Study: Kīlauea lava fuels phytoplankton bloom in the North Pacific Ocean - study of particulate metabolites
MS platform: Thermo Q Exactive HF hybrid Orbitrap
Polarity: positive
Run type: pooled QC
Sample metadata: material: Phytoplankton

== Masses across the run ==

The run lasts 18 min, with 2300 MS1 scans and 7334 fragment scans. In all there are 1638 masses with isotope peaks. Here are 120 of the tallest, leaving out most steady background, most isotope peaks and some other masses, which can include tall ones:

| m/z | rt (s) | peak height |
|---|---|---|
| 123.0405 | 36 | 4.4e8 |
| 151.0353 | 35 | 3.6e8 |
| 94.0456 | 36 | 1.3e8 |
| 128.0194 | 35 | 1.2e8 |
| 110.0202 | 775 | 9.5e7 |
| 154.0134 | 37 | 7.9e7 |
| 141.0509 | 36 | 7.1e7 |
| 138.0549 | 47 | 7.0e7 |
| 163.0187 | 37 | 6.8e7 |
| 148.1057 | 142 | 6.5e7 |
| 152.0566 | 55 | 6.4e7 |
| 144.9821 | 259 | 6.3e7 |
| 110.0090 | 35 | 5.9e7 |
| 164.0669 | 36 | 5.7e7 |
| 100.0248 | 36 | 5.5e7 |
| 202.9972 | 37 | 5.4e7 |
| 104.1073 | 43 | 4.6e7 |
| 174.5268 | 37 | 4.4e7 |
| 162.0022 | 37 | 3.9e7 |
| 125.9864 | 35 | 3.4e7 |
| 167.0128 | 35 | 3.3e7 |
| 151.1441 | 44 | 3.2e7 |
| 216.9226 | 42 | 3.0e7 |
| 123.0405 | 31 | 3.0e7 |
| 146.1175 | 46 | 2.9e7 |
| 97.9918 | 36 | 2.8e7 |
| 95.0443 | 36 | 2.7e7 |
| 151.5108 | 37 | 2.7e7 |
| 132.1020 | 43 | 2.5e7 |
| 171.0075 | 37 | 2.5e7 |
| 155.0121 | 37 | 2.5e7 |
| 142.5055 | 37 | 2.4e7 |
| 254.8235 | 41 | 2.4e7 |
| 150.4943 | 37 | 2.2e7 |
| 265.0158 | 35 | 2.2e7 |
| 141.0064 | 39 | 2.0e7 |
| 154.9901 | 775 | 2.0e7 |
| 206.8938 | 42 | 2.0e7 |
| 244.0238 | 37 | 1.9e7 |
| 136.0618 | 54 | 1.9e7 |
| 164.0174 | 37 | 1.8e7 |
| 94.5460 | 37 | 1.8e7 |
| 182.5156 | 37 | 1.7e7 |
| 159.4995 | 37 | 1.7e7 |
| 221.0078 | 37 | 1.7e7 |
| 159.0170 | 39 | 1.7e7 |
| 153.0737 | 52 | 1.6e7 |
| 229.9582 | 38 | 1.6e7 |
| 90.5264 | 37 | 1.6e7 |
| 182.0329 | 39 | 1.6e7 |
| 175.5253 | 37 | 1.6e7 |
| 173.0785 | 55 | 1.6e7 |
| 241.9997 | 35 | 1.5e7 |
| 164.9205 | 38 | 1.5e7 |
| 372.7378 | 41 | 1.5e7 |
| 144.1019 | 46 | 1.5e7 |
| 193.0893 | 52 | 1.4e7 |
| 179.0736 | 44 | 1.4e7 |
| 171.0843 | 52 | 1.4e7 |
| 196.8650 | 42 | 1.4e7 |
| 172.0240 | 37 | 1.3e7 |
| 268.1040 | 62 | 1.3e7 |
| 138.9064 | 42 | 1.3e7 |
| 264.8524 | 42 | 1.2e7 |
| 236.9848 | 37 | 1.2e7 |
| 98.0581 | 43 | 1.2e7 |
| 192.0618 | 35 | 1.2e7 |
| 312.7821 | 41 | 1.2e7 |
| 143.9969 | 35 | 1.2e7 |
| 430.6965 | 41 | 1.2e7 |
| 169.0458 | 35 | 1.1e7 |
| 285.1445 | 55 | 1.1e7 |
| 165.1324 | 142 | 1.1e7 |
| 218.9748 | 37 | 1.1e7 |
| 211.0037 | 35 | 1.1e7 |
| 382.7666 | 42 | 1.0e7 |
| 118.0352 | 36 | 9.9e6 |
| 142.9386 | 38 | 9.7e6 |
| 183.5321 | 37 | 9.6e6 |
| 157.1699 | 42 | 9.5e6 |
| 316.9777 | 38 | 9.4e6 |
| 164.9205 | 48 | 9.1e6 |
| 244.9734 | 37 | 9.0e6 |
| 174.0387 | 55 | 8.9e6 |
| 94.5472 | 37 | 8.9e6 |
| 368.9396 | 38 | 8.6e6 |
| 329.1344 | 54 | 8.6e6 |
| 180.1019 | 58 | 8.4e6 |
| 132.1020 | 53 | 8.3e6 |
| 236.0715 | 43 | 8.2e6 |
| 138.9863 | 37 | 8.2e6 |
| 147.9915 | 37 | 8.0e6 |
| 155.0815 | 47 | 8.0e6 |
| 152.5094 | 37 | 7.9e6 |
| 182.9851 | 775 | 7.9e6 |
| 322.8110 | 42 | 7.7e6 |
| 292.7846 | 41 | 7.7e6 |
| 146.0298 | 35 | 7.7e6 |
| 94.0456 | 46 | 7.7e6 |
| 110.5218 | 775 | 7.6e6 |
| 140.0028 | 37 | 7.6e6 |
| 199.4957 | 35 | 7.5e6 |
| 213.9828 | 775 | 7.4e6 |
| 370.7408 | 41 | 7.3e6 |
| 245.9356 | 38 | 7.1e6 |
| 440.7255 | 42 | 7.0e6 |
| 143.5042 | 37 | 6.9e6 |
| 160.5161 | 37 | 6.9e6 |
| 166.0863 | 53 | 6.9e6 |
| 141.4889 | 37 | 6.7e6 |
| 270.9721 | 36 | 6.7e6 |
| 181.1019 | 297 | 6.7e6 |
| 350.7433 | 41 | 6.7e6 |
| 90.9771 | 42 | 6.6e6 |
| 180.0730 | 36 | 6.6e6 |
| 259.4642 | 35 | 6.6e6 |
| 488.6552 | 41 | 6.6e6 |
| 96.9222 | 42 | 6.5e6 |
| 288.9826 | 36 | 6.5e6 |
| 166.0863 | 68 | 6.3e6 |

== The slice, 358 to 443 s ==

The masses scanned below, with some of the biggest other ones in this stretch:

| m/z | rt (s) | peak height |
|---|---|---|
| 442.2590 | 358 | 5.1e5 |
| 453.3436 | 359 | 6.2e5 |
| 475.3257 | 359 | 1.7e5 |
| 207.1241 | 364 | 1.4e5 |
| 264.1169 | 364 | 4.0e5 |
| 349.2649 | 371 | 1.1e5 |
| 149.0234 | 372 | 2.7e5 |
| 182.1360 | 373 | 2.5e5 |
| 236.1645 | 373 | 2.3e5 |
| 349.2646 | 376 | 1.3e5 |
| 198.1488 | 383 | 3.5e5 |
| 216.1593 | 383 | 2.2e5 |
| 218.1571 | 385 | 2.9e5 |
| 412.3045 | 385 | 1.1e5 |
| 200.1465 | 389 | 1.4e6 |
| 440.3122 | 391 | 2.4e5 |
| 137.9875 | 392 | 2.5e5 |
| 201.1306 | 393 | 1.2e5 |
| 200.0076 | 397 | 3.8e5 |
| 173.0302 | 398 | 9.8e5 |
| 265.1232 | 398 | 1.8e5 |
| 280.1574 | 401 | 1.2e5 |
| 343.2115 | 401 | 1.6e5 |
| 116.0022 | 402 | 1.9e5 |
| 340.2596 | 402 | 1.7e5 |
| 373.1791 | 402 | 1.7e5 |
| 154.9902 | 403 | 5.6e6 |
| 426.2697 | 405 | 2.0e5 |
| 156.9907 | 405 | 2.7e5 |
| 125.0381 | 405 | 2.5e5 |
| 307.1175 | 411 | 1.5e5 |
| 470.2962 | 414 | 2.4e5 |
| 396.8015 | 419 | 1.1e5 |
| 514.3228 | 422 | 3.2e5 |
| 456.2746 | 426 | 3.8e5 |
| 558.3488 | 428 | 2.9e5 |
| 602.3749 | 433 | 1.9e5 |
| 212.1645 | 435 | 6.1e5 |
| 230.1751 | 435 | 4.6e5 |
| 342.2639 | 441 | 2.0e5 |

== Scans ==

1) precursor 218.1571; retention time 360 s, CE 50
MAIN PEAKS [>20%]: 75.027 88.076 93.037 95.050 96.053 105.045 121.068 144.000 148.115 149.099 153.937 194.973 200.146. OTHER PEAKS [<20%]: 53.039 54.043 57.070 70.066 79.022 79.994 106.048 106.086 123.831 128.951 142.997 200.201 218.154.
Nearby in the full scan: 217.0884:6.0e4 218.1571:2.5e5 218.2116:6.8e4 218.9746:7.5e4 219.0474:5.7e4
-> Losses from the precursor: H2O to 200.146. Tentative formulas, best first: C11H24NOS+, score 0.63. The first would be C11H23NOS as [M+H]+. Assuming C11H24NOS+: fragments: 200.146 C11H22NS+, 149.099 C7H17OS+, 148.115 C7H18NS+, 121.068 C5H13OS+, 95.050 C6H7O+, 93.037 C3H9OS+, 88.076 C4H10NO+, 79.022 C2H7OS+, 75.027 C3H7S+, 70.066 C4H8N+, 57.070 C4H9+, 53.039 C4H5+.

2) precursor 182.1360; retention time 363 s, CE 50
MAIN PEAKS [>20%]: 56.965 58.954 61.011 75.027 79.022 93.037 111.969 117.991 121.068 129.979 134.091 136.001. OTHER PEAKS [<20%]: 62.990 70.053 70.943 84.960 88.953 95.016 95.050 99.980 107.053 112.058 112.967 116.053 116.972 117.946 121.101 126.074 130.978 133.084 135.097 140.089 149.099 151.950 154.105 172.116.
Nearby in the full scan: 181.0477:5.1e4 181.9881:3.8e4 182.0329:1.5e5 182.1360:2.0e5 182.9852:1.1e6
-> Unknown. The spectrum may be mixed.

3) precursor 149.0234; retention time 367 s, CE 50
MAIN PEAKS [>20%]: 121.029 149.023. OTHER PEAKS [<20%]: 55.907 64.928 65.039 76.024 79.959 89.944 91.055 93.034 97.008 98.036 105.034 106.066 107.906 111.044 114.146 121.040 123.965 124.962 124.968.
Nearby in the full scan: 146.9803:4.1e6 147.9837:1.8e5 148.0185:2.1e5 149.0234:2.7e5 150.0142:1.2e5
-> Composition C8H5O3+; not identified further.
Peaks:
  149.023: C8H5O3+ precursor
  121.029: C7H5O2+
  105.034: C7H5O+
  93.034: C6H5O+
  65.039: C5H5+

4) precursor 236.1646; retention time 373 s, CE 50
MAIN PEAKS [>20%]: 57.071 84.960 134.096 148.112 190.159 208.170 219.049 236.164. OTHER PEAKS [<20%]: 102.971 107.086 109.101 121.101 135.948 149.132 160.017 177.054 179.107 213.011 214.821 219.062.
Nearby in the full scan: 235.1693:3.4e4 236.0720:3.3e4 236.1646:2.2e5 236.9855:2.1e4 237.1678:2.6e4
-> Ion C14H22NO2+, likely [M+H]+ of C14H21NO2; structure open. Class: Pyridines and derivatives.
Peaks:
  236.164: C14H22NO2+ precursor
  208.170: C13H22NO+
  190.159: C13H20N+
  179.107: C11H15O2+
  149.132: C11H17+
  148.112: C10H14N+
  134.096: C9H12N+
  121.101: C9H13+
  109.101: C8H13+
  57.071: C4H9+

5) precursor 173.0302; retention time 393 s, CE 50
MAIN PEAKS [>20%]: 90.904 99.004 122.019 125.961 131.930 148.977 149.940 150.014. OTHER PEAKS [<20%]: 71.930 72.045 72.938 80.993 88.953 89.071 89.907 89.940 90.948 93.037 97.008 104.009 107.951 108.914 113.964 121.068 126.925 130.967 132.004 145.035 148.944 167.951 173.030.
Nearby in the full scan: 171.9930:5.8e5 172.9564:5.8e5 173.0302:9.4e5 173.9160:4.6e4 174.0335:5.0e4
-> Reads as inorganic or metal-containing ion.

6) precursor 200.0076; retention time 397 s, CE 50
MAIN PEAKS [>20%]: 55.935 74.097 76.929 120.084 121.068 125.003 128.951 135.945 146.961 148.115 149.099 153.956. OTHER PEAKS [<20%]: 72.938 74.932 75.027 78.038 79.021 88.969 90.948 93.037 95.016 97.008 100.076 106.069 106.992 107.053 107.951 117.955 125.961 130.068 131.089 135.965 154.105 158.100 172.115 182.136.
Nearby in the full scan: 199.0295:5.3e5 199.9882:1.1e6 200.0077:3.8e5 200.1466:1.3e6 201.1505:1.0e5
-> Reads as inorganic or metal-containing ion. A better scan would help confirm this. The spectrum may be mixed.

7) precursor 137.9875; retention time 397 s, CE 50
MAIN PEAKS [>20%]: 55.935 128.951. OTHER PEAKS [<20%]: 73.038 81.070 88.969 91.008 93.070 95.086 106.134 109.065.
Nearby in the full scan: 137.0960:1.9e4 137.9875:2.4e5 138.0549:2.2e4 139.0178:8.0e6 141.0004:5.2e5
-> Reads as inorganic or metal-containing ion.

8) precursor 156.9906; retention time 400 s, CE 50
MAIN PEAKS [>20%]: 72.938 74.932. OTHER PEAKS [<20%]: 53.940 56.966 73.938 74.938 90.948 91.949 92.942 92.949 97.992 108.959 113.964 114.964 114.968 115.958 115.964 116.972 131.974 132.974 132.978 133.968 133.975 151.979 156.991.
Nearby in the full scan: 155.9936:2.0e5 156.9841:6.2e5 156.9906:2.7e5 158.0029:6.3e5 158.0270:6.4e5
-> Reads as inorganic or metal-containing ion. The spectrum may be mixed.

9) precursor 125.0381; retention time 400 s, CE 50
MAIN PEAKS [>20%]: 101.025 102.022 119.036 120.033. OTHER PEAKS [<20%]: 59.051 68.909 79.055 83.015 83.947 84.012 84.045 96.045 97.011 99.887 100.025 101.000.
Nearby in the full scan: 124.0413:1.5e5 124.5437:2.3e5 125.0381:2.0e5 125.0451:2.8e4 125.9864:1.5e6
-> No annotation. The spectrum may be mixed.

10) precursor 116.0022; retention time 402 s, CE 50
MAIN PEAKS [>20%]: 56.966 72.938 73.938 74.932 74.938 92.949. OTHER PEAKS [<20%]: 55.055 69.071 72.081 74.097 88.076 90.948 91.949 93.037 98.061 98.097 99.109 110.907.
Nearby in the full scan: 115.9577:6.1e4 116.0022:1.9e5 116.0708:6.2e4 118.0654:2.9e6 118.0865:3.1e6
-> Reads as inorganic or metal-containing ion. The spectrum may be mixed.

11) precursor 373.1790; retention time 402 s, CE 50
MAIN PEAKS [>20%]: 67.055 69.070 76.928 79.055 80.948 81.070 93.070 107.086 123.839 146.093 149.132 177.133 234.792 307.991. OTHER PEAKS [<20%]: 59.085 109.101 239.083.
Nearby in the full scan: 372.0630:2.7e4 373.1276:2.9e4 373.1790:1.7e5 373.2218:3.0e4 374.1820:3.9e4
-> Tentative formulas, best first: C19H26N4O2P+, score 0.18.

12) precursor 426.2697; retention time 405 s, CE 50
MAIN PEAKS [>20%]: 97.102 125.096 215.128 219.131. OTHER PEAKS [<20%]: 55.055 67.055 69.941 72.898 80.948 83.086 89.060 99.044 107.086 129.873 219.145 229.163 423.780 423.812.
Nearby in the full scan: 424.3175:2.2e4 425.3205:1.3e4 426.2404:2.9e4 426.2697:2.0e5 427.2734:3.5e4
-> Ion C19H40NO9+, likely [M+NH4]+ of C19H36O9; structure open. A better scan would help confirm this.
Candidates for C19H36O9 [M+NH4]+, with the chance of each:
  O=C(O)CCCCCCCC(=O)OCCOCCOCCOCCOCCO (in silico) 0.15
  other 0.85
Peaks:
  215.128: C11H19O4+
  125.096: C8H13O+
  107.086: C8H11+
  99.044: C5H7O2+
  97.102: C7H13+
  83.086: C6H11+
  55.055: C4H7+

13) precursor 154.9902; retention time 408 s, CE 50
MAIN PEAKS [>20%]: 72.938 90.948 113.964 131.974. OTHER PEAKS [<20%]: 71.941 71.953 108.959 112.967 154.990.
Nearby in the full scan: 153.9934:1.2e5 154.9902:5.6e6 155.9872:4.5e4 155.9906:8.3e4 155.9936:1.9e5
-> Reads as inorganic or metal-containing ion.

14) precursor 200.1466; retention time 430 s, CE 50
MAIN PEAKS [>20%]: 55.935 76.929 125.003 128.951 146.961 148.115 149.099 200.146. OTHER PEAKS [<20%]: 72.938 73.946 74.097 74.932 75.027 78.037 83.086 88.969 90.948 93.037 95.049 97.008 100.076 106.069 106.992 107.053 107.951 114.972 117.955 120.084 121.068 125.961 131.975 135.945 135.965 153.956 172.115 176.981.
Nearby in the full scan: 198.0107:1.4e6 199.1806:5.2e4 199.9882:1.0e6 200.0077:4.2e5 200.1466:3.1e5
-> Not annotated. The spectrum may be mixed.

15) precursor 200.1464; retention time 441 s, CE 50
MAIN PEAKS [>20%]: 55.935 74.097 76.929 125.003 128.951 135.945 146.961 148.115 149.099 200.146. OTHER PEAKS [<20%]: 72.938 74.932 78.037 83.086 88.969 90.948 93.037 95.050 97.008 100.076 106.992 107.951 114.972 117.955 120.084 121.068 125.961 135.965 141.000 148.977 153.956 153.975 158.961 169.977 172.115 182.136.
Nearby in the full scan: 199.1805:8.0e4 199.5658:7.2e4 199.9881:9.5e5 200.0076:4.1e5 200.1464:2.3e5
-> Unknown. The spectrum may be mixed.

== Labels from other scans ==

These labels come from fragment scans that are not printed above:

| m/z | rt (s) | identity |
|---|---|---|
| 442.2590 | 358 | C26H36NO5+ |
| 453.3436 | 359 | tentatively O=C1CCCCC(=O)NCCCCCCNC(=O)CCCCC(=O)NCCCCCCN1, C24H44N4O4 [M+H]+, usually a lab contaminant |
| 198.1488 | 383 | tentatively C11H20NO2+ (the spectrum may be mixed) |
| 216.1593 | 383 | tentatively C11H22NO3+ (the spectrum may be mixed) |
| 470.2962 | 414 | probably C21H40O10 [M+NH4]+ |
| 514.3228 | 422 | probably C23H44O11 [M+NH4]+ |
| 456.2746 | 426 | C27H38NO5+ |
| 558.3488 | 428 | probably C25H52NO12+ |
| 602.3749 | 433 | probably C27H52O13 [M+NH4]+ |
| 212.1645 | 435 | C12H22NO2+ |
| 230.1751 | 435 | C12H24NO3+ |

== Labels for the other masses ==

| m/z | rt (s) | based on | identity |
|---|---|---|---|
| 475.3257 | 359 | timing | probably [M+Na]+ of the molecule that gives 453.3436 (tentatively O=C1CCCCC(=O)NCCCCCCNC(=O)CCCCC(=O)NCCCCCCN1), usually a lab contaminant |
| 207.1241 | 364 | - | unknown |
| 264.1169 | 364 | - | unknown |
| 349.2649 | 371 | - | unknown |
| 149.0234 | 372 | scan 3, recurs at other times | C8H5O3+ (perhaps background, or a peak's tail) |
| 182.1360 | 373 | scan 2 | unknown |
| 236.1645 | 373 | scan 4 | probably C14H21NO2 [M+H]+ |
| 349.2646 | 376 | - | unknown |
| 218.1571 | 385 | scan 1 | unknown |
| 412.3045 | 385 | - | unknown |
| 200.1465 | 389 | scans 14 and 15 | unknown |
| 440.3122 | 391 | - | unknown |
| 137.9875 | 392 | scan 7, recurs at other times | probably an inorganic or metal-containing ion (perhaps background, or a peak's tail) |
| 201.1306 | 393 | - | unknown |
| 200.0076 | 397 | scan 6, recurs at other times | probably an inorganic or metal-containing ion (perhaps background, or a peak's tail) |
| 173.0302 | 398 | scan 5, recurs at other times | probably an inorganic or metal-containing ion (perhaps background, or a peak's tail) |
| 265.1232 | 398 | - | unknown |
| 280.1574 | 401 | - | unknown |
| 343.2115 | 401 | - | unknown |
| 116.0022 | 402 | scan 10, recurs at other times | probably an inorganic or metal-containing ion (perhaps background, or a peak's tail) |
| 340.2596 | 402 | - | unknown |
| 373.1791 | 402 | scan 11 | unknown |
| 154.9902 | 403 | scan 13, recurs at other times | probably an inorganic or metal-containing ion (perhaps background, or a peak's tail) |
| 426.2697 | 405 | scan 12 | probably C19H36O9 [M+NH4]+ |
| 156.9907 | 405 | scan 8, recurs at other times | probably an inorganic or metal-containing ion (perhaps background, or a peak's tail) |
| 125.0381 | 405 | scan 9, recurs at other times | unknown (perhaps background, or a peak's tail) |
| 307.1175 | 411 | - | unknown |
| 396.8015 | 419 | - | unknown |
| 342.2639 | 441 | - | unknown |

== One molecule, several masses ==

- At 359 s, 2 masses probably come from one molecule, tentatively O=C1CCCCC(=O)NCCCCCCNC(=O)CCCCC(=O)NCCCCCCN1 (C24H44N4O4), usually a lab contaminant: 453.3436 [M+H]+ and 475.3257 [M+Na]+.